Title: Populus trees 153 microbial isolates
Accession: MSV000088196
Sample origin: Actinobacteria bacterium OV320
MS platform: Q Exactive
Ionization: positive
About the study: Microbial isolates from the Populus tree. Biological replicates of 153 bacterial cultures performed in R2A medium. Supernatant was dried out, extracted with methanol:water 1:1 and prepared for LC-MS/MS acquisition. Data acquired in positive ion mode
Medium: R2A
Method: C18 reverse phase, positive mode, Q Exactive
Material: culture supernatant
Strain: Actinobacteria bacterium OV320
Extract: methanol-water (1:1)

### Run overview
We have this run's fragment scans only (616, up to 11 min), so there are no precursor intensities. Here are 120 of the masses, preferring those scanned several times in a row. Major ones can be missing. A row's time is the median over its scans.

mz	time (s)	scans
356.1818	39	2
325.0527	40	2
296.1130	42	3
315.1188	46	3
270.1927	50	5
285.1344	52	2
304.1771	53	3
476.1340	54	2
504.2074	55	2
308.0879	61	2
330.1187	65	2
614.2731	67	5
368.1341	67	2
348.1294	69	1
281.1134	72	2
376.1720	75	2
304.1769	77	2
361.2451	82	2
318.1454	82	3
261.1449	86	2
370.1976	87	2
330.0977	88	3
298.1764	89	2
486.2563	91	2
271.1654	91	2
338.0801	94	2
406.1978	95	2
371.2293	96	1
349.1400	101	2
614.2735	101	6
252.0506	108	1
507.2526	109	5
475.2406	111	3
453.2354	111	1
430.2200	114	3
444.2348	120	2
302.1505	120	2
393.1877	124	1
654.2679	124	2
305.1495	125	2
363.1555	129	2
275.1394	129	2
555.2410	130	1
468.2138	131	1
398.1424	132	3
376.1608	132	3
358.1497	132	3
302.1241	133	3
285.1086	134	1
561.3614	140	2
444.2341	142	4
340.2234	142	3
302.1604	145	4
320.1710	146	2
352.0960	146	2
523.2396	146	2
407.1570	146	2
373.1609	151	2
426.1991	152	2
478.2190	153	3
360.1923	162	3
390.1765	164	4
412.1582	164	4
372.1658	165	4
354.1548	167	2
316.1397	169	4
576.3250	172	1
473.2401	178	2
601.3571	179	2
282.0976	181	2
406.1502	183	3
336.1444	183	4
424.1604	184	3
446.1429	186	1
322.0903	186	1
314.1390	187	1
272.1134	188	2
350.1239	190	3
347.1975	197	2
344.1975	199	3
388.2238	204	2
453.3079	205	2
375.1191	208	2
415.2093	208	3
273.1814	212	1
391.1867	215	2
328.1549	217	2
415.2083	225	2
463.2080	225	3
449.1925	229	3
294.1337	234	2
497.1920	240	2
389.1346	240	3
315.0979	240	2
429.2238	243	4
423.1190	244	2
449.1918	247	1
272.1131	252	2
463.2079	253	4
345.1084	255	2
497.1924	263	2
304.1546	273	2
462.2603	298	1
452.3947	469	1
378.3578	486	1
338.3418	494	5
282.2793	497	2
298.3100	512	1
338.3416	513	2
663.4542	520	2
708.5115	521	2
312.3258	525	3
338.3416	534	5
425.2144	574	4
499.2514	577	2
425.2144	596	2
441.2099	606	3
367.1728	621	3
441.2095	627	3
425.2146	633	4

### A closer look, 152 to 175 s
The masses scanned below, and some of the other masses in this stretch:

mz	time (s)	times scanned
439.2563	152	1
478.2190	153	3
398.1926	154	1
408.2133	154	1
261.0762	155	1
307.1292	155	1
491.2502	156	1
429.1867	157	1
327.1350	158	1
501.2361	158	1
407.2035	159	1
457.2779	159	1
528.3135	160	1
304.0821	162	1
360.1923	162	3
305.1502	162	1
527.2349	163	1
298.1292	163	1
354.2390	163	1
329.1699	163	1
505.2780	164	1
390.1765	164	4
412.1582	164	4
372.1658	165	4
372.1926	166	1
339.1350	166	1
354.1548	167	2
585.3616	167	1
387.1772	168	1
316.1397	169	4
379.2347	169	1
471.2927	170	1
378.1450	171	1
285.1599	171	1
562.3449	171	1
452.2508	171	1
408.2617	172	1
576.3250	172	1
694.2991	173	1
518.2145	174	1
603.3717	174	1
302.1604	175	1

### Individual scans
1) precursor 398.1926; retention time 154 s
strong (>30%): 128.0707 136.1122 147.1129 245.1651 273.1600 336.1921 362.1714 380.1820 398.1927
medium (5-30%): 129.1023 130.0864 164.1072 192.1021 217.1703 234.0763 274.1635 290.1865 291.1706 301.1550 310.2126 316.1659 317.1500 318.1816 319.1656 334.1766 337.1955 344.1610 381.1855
Composition C18H28N3O7+; not identified further. Estimated probability 0.91.
Annotated peaks: m/z 128.0707 C6H10NO2+ | m/z 129.1023 C6H13N2O+ | m/z 130.0864 C6H12NO2+ | m/z 136.1122 C9H14N+ | m/z 147.1129 C6H15N2O2+ | m/z 164.1072 C10H14NO+ | m/z 192.1021 C11H14NO2+ | m/z 217.1703 C14H21N2+ | m/z 234.0763 C12H12NO4+ | m/z 245.1651 C15H21N2O+ | m/z 273.1600 C16H21N2O2+ | m/z 290.1865 C16H24N3O2+ | m/z 291.1706 C16H23N2O3+ | m/z 301.1550 C17H21N2O3+ | m/z 310.2126 C16H28N3O3+ (C2O4 lost) | m/z 316.1659 C17H22N3O3+ | m/z 317.1500 C17H21N2O4+ | m/z 318.1816 C17H24N3O3+ (CH4O4 lost) | m/z 319.1656 C17H23N2O4+ (CH5NO3 lost) | m/z 334.1766 C17H24N3O4+ (CH2O2 + H2O lost) | m/z 336.1921 C17H26N3O4+ (CH2O3 lost) | m/z 344.1610 C18H22N3O4+ (3 H2O lost) | m/z 362.1714 C18H24N3O5+ (2 H2O lost) | m/z 380.1820 C18H26N3O6+ (H2O lost) | m/z 398.1927 C18H28N3O7+ precursor

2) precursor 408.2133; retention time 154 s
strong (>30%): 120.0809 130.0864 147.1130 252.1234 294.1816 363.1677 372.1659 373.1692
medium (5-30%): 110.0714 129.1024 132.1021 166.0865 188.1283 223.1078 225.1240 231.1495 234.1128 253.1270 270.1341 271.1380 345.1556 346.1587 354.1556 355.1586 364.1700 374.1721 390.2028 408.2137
Ion C20H30N3O6+, likely [M+H]+ of C20H29N3O6; structure open. Estimated probability 0.90.
Annotated peaks: m/z 110.0714 C5H8N3+ | m/z 120.0809 C8H10N+ | m/z 129.1024 C6H13N2O+ | m/z 130.0864 C6H12NO2+ | m/z 132.1021 C6H14NO2+ | m/z 147.1130 C6H15N2O2+ | m/z 166.0865 C9H12NO2+ | m/z 188.1283 C9H18NO3+ | m/z 223.1078 C11H15N2O3+ | m/z 225.1240 C11H17N2O3+ | m/z 231.1495 C14H19N2O+ | m/z 234.1128 C13H16NO3+ | m/z 252.1234 C13H18NO4+ | m/z 270.1341 C13H20NO5+ | m/z 294.1816 C15H24N3O3+ | m/z 363.1677 C19H25NO6+• | m/z 390.2028 C20H28N3O5+ (H2O lost) | m/z 408.2137 C20H30N3O6+ precursor

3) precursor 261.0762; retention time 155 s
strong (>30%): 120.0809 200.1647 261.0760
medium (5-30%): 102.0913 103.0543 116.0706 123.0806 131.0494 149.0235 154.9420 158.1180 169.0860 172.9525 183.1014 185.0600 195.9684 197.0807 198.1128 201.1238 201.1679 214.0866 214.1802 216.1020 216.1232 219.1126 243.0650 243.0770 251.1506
Small ions: 116.0706 C5H10NO2+, 103.0543 C8H7+. No confident formula. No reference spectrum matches.

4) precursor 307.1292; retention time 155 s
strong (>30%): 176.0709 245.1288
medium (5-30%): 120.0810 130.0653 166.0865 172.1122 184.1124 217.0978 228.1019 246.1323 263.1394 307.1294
Ion C15H19N2O5+, likely [M+H]+ of C15H18N2O5; structure open. Estimated probability 0.75.
Chance of each structure for C15H18N2O5 [M+H]+: O=C(O)C(Cc1ccccc1)NC(=O)C1CCCN1C(=O)O: 27% | Carbobenzoxyglycyl-proline, O=C(NCC(=O)N1CCCC1C(=O)O)OCc1ccccc1: 6% | not listed: 67%
Annotated peaks: m/z 120.0810 C8H10N+ | m/z 130.0653 C9H8N+ | m/z 166.0865 C9H12NO2+ | m/z 172.1122 C12H14N+ | m/z 176.0709 C10H10NO2+ | m/z 184.1124 C13H14N+ | m/z 217.0978 C12H13N2O2+ (C3H6O3 lost) | m/z 228.1019 C14H14NO2+ (CH5NO3 lost) | m/z 245.1288 C14H17N2O2+ (CH2O3 lost) | m/z 263.1394 C14H19N2O3+ (CO2 lost) | m/z 307.1294 C15H19N2O5+ precursor

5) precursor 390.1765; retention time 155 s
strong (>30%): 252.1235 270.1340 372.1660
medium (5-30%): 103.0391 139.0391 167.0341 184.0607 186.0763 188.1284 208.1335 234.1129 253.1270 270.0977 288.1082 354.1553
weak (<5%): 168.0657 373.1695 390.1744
Composition C17H28NO9+; not identified further. Estimated probability 0.99. Likely class: Carboxylic acids and derivatives.
Annotated peaks: m/z 103.0391 C4H7O3+ | m/z 139.0391 C7H7O3+ | m/z 167.0341 C8H7O4+ | m/z 168.0657 C8H10NO3+ | m/z 184.0607 C8H10NO4+ | m/z 186.0763 C8H12NO4+ | m/z 188.1284 C9H18NO3+ | m/z 208.1335 C12H18NO2+ | m/z 252.1235 C13H18NO4+ | m/z 270.0977 C12H16NO6+ | m/z 270.1340 C13H20NO5+ | m/z 288.1082 C12H18NO7+ | m/z 354.1553 C17H24NO7+ (2 H2O lost) | m/z 372.1660 C17H26NO8+ (H2O lost) | m/z 390.1744 C17H28NO9+ precursor

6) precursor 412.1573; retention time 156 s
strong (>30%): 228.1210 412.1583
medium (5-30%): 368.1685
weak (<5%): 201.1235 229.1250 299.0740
Ion C17H27NNaO9+, likely [M+Na]+ of C17H27NO9; structure open. Another ion of the same compound would help confirm this. Estimated probability 0.75.
Annotated peaks: m/z 228.1210 C9H19NNaO4+ | m/z 299.0740 C11H16NaO8+ | m/z 368.1685 C16H27NNaO7+ (CO2 lost) | m/z 412.1583 C17H27NNaO9+ precursor

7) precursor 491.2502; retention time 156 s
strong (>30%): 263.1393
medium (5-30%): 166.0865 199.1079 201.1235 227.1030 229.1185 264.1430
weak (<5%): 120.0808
Ion C24H35N4O7+, likely [M+H]+ of C24H34N4O7; structure open. Estimated probability 0.97.
Annotated peaks: m/z 120.0808 C8H10N+ | m/z 166.0865 C9H12NO2+ | m/z 199.1079 C9H15N2O3+ | m/z 201.1235 C9H17N2O3+ | m/z 227.1030 C10H15N2O4+ | m/z 229.1185 C10H17N2O4+ | m/z 263.1393 C14H19N2O3+

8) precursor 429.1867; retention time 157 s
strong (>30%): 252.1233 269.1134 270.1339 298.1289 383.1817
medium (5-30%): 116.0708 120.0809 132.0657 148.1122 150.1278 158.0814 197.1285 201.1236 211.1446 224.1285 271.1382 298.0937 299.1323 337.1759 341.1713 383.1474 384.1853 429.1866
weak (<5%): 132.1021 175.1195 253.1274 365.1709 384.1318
Precursor loses CH2O2 to 383.1817. Formula candidates: C19H29N2O9+ 0.89. The first would be C19H28N2O9 as [M+H]+. Assuming C19H29N2O9+: fragments: 383.1817 C18H27N2O7+, 383.1474 C17H23N2O8+, 365.1709 C18H25N2O6+, 341.1713 C16H25N2O6+, 337.1759 C17H25N2O5+, 298.1289 C14H20NO6+, 298.0937 C13H16NO7+, 270.1339 C13H20NO5+, 269.1134 C12H17N2O5+, 252.1233 C13H18NO4+, 224.1285 C12H18NO3+, 211.1446 C11H19N2O2+, 201.1236 C9H17N2O3+, 197.1285 C10H17N2O2+, 158.0814 C7H12NO3+, 150.1278 C10H16N+, 148.1122 C10H14N+, 132.1021 C6H14NO2+, 132.0657 C5H10NO3+, 120.0809 C8H10N+, 116.0708 C5H10NO2+. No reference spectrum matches.

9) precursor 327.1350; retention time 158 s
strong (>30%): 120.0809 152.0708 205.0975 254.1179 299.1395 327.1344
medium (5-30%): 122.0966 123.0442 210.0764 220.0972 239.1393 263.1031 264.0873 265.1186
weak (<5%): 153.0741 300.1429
Ion C18H19N2O4+, likely [M+H]+ of C18H18N2O4; structure open. Estimated probability 0.87. Likely class: Carboxylic acids and derivatives.
Chance of each structure for C18H18N2O4 [M+H]+: O=C1NC(Cc2ccc(O)c(O)c2)C(=O)NC1Cc1ccccc1: 43% | not listed: 57%
Annotated peaks: m/z 120.0809 C8H10N+ | m/z 122.0966 C8H12N+ | m/z 123.0442 C7H7O2+ | m/z 152.0708 C8H10NO2+ | m/z 205.0975 C11H13N2O2+ | m/z 210.0764 C10H12NO4+ | m/z 220.0972 C12H14NO3+ | m/z 254.1179 C16H16NO2+ (C2H3NO2 lost) | m/z 263.1031 C13H15N2O4+ (C5H4 lost) | m/z 299.1395 C17H19N2O3+ (CO lost) | m/z 327.1344 C18H19N2O4+ precursor

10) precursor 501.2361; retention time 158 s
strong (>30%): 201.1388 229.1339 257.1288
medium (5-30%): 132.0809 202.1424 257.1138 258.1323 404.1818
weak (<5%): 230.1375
Best ion formula, uncertain: C25H33N4O7+. Estimated probability 0.59.
Annotated peaks: m/z 132.0809 C9H10N+ | m/z 201.1388 C13H17N2+ | m/z 229.1339 C14H17N2O+ | m/z 257.1138 C11H17N2O5+ | m/z 257.1288 C15H17N2O2+ | m/z 404.1818 C20H26N3O6+ (C5H7NO lost)

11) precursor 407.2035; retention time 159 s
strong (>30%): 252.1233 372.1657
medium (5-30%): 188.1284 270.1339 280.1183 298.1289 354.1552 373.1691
Best ion formula, uncertain: C17H31N2O9+. Another ion of the same compound would help confirm this. Estimated probability 0.71.
Annotated peaks: m/z 188.1284 C9H18NO3+ | m/z 270.1339 C13H20NO5+ | m/z 280.1183 C14H18NO5+ | m/z 298.1289 C14H20NO6+ | m/z 354.1552 C17H24NO7+ (2 H2O + NH3 lost) | m/z 372.1657 C17H26NO8+ (H2O + NH3 lost)

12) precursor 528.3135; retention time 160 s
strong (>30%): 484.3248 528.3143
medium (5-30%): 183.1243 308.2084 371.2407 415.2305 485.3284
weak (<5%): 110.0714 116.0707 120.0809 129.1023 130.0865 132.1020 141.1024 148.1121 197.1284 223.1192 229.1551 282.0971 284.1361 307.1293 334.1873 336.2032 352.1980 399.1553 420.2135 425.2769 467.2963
Precursor loses CO2 to 484.3248. Small ions: 148.1121 C10H14N+, 130.0865 C6H12NO2+, 120.0809 C8H10N+, 116.0707 C5H10NO2+. No confident formula. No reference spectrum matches.

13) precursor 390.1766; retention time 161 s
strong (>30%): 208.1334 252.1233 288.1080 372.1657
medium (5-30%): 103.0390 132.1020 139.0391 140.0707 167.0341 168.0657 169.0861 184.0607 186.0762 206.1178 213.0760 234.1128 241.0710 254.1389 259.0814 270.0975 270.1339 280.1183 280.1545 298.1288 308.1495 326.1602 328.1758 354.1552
Comes out with scan 6, and the two masses fit one molecule, C17H27NO9, as [M+Na]+ there and [M+H]+ here. So this ion is probably C17H28NO9+.
Annotated peaks: m/z 103.0390 C4H7O3+ | m/z 132.1020 C6H14NO2+ | m/z 139.0391 C7H7O3+ | m/z 140.0707 C7H10NO2+ | m/z 167.0341 C8H7O4+ | m/z 168.0657 C8H10NO3+ | m/z 169.0861 C9H13O3+ | m/z 184.0607 C8H10NO4+ | m/z 186.0762 C8H12NO4+ | m/z 206.1178 C12H16NO2+ | m/z 208.1334 C12H18NO2+ | m/z 213.0760 C10H13O5+ | m/z 241.0710 C11H13O6+ | m/z 252.1233 C13H18NO4+ | m/z 254.1389 C13H20NO4+ | m/z 259.0814 C11H15O7+ | m/z 270.0975 C12H16NO6+ | m/z 270.1339 C13H20NO5+ | m/z 280.1183 C14H18NO5+ | m/z 280.1545 C15H22NO4+ | m/z 288.1080 C12H18NO7+ | m/z 298.1288 C14H20NO6+ (C3H8O3 lost) | m/z 308.1495 C16H22NO5+ | m/z 326.1602 C16H24NO6+ (CH2O2 + H2O lost) | m/z 328.1758 C16H26NO6+ (CH2O3 lost) | m/z 354.1552 C17H24NO7+ (2 H2O lost) | m/z 372.1657 C17H26NO8+ (H2O lost)

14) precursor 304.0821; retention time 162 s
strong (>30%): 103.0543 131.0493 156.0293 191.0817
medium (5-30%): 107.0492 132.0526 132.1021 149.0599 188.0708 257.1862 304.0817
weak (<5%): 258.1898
Ion C15H14NO6+, likely [M+H]+ of C15H13NO6; structure open. Estimated probability 0.81.
Annotated peaks: m/z 103.0543 C8H7+ | m/z 107.0492 C7H7O+ | m/z 131.0493 C9H7O+ | m/z 149.0599 C9H9O2+ | m/z 156.0293 C6H6NO4+ | m/z 188.0708 C11H10NO2+ | m/z 304.0817 C15H14NO6+ precursor

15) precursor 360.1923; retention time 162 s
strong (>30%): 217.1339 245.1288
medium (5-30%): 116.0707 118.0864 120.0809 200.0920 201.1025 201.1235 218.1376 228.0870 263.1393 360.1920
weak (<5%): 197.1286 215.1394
[M+H]+ of C19H25N3O4; probably Pro-Phe-Pro, O=C(NC(Cc1ccccc1)C(=O)N1CCCC1C(=O)O)C1CCCN1 or a near isomer. Estimated probability 0.72. Likely class: Polypeptides.
Annotated peaks: m/z 116.0707 C5H10NO2+ | m/z 118.0864 C5H12NO2+ | m/z 120.0809 C8H10N+ | m/z 197.1286 C10H17N2O2+ | m/z 200.0920 C9H14NO4+ | m/z 201.1025 C12H13N2O+ | m/z 201.1235 C9H17N2O3+ | m/z 215.1394 C10H19N2O3+ | m/z 217.1339 C13H17N2O+ | m/z 245.1288 C14H17N2O2+ | m/z 263.1393 C14H19N2O3+ (C5H7NO lost) | m/z 360.1920 C19H26N3O4+ precursor

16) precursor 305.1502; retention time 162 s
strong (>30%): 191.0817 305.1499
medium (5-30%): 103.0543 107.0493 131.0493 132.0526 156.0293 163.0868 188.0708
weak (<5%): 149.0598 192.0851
Ion C16H21N2O4+, likely [M+H]+ of C16H20N2O4; structure open. Estimated probability 0.82.
Annotated peaks: m/z 103.0543 C8H7+ | m/z 107.0493 C7H7O+ | m/z 131.0493 C9H7O+ | m/z 149.0598 C9H9O2+ | m/z 156.0293 C6H6NO4+ | m/z 163.0868 C9H11N2O+ | m/z 188.0708 C11H10NO2+ | m/z 191.0817 C10H11N2O2+ | m/z 305.1499 C16H21N2O4+ precursor

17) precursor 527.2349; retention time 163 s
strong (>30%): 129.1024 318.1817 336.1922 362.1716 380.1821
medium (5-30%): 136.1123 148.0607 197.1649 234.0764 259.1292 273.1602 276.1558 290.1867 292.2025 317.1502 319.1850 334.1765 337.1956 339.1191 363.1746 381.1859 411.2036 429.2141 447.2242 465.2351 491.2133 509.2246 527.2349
Precursor loses H2O to 509.2246. Small ions: 136.1123 C9H14N+. Formula candidates: C23H35N4O10+ 0.25. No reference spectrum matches.

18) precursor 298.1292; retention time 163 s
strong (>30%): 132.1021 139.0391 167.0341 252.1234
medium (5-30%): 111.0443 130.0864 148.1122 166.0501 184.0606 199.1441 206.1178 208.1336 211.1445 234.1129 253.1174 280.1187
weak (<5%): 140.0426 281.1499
Composition C14H20NO6+; not identified further. Estimated probability 1.00. Likely class: Carboxylic acids and derivatives.
Annotated peaks: m/z 111.0443 C6H7O2+ | m/z 130.0864 C6H12NO2+ | m/z 132.1021 C6H14NO2+ | m/z 139.0391 C7H7O3+ | m/z 148.1122 C10H14N+ | m/z 166.0501 C8H8NO3+ | m/z 167.0341 C8H7O4+ | m/z 184.0606 C8H10NO4+ | m/z 206.1178 C12H16NO2+ (C2H4O4 lost) | m/z 208.1336 C12H18NO2+ (C2H2O4 lost) | m/z 234.1129 C13H16NO3+ (CH2O2 + H2O lost) | m/z 252.1234 C13H18NO4+ (CH2O2 lost) | m/z 280.1187 C14H18NO5+ (H2O lost)

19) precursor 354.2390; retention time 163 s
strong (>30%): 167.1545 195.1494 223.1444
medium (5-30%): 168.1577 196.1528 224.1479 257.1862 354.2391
Ion C18H32N3O4+, likely [M+H]+ of C18H31N3O4; structure open. Estimated probability 0.92. Likely class: Carboxylic acids and derivatives.
Annotated peaks: m/z 167.1545 C10H19N2+ | m/z 195.1494 C11H19N2O+ | m/z 223.1444 C12H19N2O2+ | m/z 257.1862 C13H25N2O3+ (C5H7NO lost) | m/z 354.2391 C18H32N3O4+ precursor

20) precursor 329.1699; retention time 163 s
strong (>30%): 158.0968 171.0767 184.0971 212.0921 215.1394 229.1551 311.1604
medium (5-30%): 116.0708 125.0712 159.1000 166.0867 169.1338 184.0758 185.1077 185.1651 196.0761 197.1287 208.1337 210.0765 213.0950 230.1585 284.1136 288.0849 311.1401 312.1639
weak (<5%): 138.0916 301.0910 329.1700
Ion C15H25N2O6+, likely [M+H]+ of C15H24N2O6; structure open. Estimated probability 0.99.
Annotated peaks: m/z 116.0708 C5H10NO2+ | m/z 125.0712 C6H9N2O+ | m/z 138.0916 C8H12NO+ | m/z 158.0968 C11H12N+ | m/z 166.0867 C9H12NO2+ | m/z 169.1338 C9H17N2O+ | m/z 171.0767 C7H11N2O3+ | m/z 184.0758 C12H10NO+ | m/z 184.0971 C9H14NO3+ | m/z 185.1077 C12H13N2+ | m/z 185.1651 C10H21N2O+ | m/z 196.0761 C13H10NO+ | m/z 197.1287 C10H17N2O2+ | m/z 208.1337 C12H18NO2+ | m/z 210.0765 C10H12NO4+ | m/z 212.0921 C10H14NO4+ | m/z 215.1394 C10H19N2O3+ | m/z 229.1551 C11H21N2O3+ | m/z 284.1136 C13H18NO6+ (C2H7N lost) | m/z 311.1604 C15H23N2O5+ (H2O lost) | m/z 329.1700 C15H25N2O6+ precursor

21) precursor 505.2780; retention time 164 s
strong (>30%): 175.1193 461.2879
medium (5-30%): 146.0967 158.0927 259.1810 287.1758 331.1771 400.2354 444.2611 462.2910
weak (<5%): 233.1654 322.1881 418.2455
Ion C24H37N6O6+, likely [M+H]+ of C24H36N6O6; structure open. Estimated probability 0.88.
Annotated peaks: m/z 146.0967 C10H12N+ | m/z 158.0927 C6H12N3O2+ | m/z 175.1193 C6H15N4O2+ | m/z 233.1654 C14H21N2O+ | m/z 259.1810 C16H23N2O+ | m/z 287.1758 C17H23N2O2+ | m/z 322.1881 C15H24N5O3+ | m/z 331.1771 C17H23N4O3+ | m/z 400.2354 C21H30N5O3+ | m/z 418.2455 C21H32N5O4+ (C3H5NO2 lost) | m/z 444.2611 C23H34N5O4+ (CH3NO2 lost) | m/z 461.2879 C23H37N6O4+ (CO2 lost)

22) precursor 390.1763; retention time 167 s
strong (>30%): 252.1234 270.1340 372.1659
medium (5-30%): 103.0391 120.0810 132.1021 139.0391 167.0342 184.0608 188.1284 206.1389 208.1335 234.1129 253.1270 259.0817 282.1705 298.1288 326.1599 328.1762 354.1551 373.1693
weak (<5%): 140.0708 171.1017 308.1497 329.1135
Elutes with scan 6, and the two masses fit one molecule, C17H27NO9, as [M+Na]+ there and [M+H]+ here. So this ion is probably C17H28NO9+.
Annotated peaks: m/z 103.0391 C4H7O3+ | m/z 120.0810 C8H10N+ | m/z 132.1021 C6H14NO2+ | m/z 139.0391 C7H7O3+ | m/z 140.0708 C7H10NO2+ | m/z 167.0342 C8H7O4+ | m/z 171.1017 C9H15O3+ | m/z 184.0608 C8H10NO4+ | m/z 188.1284 C9H18NO3+ | m/z 206.1389 C9H20NO4+ | m/z 208.1335 C12H18NO2+ | m/z 252.1234 C13H18NO4+ | m/z 259.0817 C11H15O7+ | m/z 270.1340 C13H20NO5+ | m/z 282.1705 C15H24NO4+ | m/z 298.1288 C14H20NO6+ (C3H8O3 lost) | m/z 308.1497 C16H22NO5+ | m/z 326.1599 C16H24NO6+ (CH2O2 + H2O lost) | m/z 328.1762 C16H26NO6+ (CH2O3 lost) | m/z 354.1551 C17H24NO7+ (2 H2O lost) | m/z 372.1659 C17H26NO8+ (H2O lost)

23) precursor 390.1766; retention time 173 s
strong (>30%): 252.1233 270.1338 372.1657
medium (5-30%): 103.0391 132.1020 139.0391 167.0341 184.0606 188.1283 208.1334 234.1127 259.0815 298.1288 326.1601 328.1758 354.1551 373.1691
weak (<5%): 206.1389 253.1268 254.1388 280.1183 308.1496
This mass peaks at the same time as that of scan 6, and together they fit one molecule, C17H27NO9, as [M+Na]+ there and [M+H]+ here. That would make the ion C17H28NO9+.
Annotated peaks: m/z 103.0391 C4H7O3+ | m/z 132.1020 C6H14NO2+ | m/z 139.0391 C7H7O3+ | m/z 167.0341 C8H7O4+ | m/z 184.0606 C8H10NO4+ | m/z 188.1283 C9H18NO3+ | m/z 206.1389 C9H20NO4+ | m/z 208.1334 C12H18NO2+ | m/z 252.1233 C13H18NO4+ | m/z 254.1388 C13H20NO4+ | m/z 259.0815 C11H15O7+ | m/z 270.1338 C13H20NO5+ | m/z 280.1183 C14H18NO5+ | m/z 298.1288 C14H20NO6+ (C3H8O3 lost) | m/z 308.1496 C16H22NO5+ | m/z 326.1601 C16H24NO6+ (CH2O2 + H2O lost) | m/z 328.1758 C16H26NO6+ (CH2O3 lost) | m/z 354.1551 C17H24NO7+ (2 H2O lost) | m/z 372.1657 C17H26NO8+ (H2O lost)

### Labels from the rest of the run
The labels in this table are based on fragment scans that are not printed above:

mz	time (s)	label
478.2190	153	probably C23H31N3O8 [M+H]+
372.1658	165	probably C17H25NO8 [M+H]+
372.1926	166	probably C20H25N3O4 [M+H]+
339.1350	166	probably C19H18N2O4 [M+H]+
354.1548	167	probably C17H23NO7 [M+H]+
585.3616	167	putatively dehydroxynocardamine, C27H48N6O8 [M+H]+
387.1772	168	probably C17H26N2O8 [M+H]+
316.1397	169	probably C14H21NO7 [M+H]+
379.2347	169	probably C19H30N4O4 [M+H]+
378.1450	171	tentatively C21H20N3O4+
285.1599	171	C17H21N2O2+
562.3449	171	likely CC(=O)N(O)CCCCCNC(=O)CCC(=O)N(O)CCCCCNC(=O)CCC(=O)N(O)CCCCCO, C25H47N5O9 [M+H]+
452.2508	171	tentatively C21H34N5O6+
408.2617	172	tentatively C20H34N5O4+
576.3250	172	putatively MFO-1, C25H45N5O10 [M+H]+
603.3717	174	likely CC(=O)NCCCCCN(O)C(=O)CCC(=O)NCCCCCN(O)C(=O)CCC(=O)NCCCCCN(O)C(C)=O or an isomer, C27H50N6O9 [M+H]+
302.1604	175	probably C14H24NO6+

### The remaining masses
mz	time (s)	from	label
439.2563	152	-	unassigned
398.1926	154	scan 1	C18H28N3O7+
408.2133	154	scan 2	probably C20H29N3O6 [M+H]+
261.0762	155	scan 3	unassigned
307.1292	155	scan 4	probably C15H18N2O5 [M+H]+
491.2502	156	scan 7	probably C24H34N4O7 [M+H]+
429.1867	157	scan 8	unassigned
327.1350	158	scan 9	probably C18H18N2O4 [M+H]+
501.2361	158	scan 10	tentatively C25H33N4O7+
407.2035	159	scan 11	tentatively C17H31N2O9+
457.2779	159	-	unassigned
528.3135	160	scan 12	unassigned
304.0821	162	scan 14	probably C15H13NO6 [M+H]+
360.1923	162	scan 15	likely Pro-Phe-Pro or an isomer, C19H25N3O4 [M+H]+
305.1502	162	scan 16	probably C16H20N2O4 [M+H]+
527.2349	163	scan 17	unassigned
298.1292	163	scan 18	C14H20NO6+
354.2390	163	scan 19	probably C18H31N3O4 [M+H]+
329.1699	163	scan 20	probably C15H24N2O6 [M+H]+
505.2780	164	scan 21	probably C24H36N6O6 [M+H]+
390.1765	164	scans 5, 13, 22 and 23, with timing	probably [M+H]+ of the molecule that gives 412.1582 (C17H27NO9)
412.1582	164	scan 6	probably C17H27NO9 [M+Na]+
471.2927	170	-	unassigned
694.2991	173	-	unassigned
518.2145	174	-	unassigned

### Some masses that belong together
- At 164 s, 2 masses probably come from one molecule, C17H27NO9: 412.1582 [M+Na]+ and 390.1765 [M+H]+.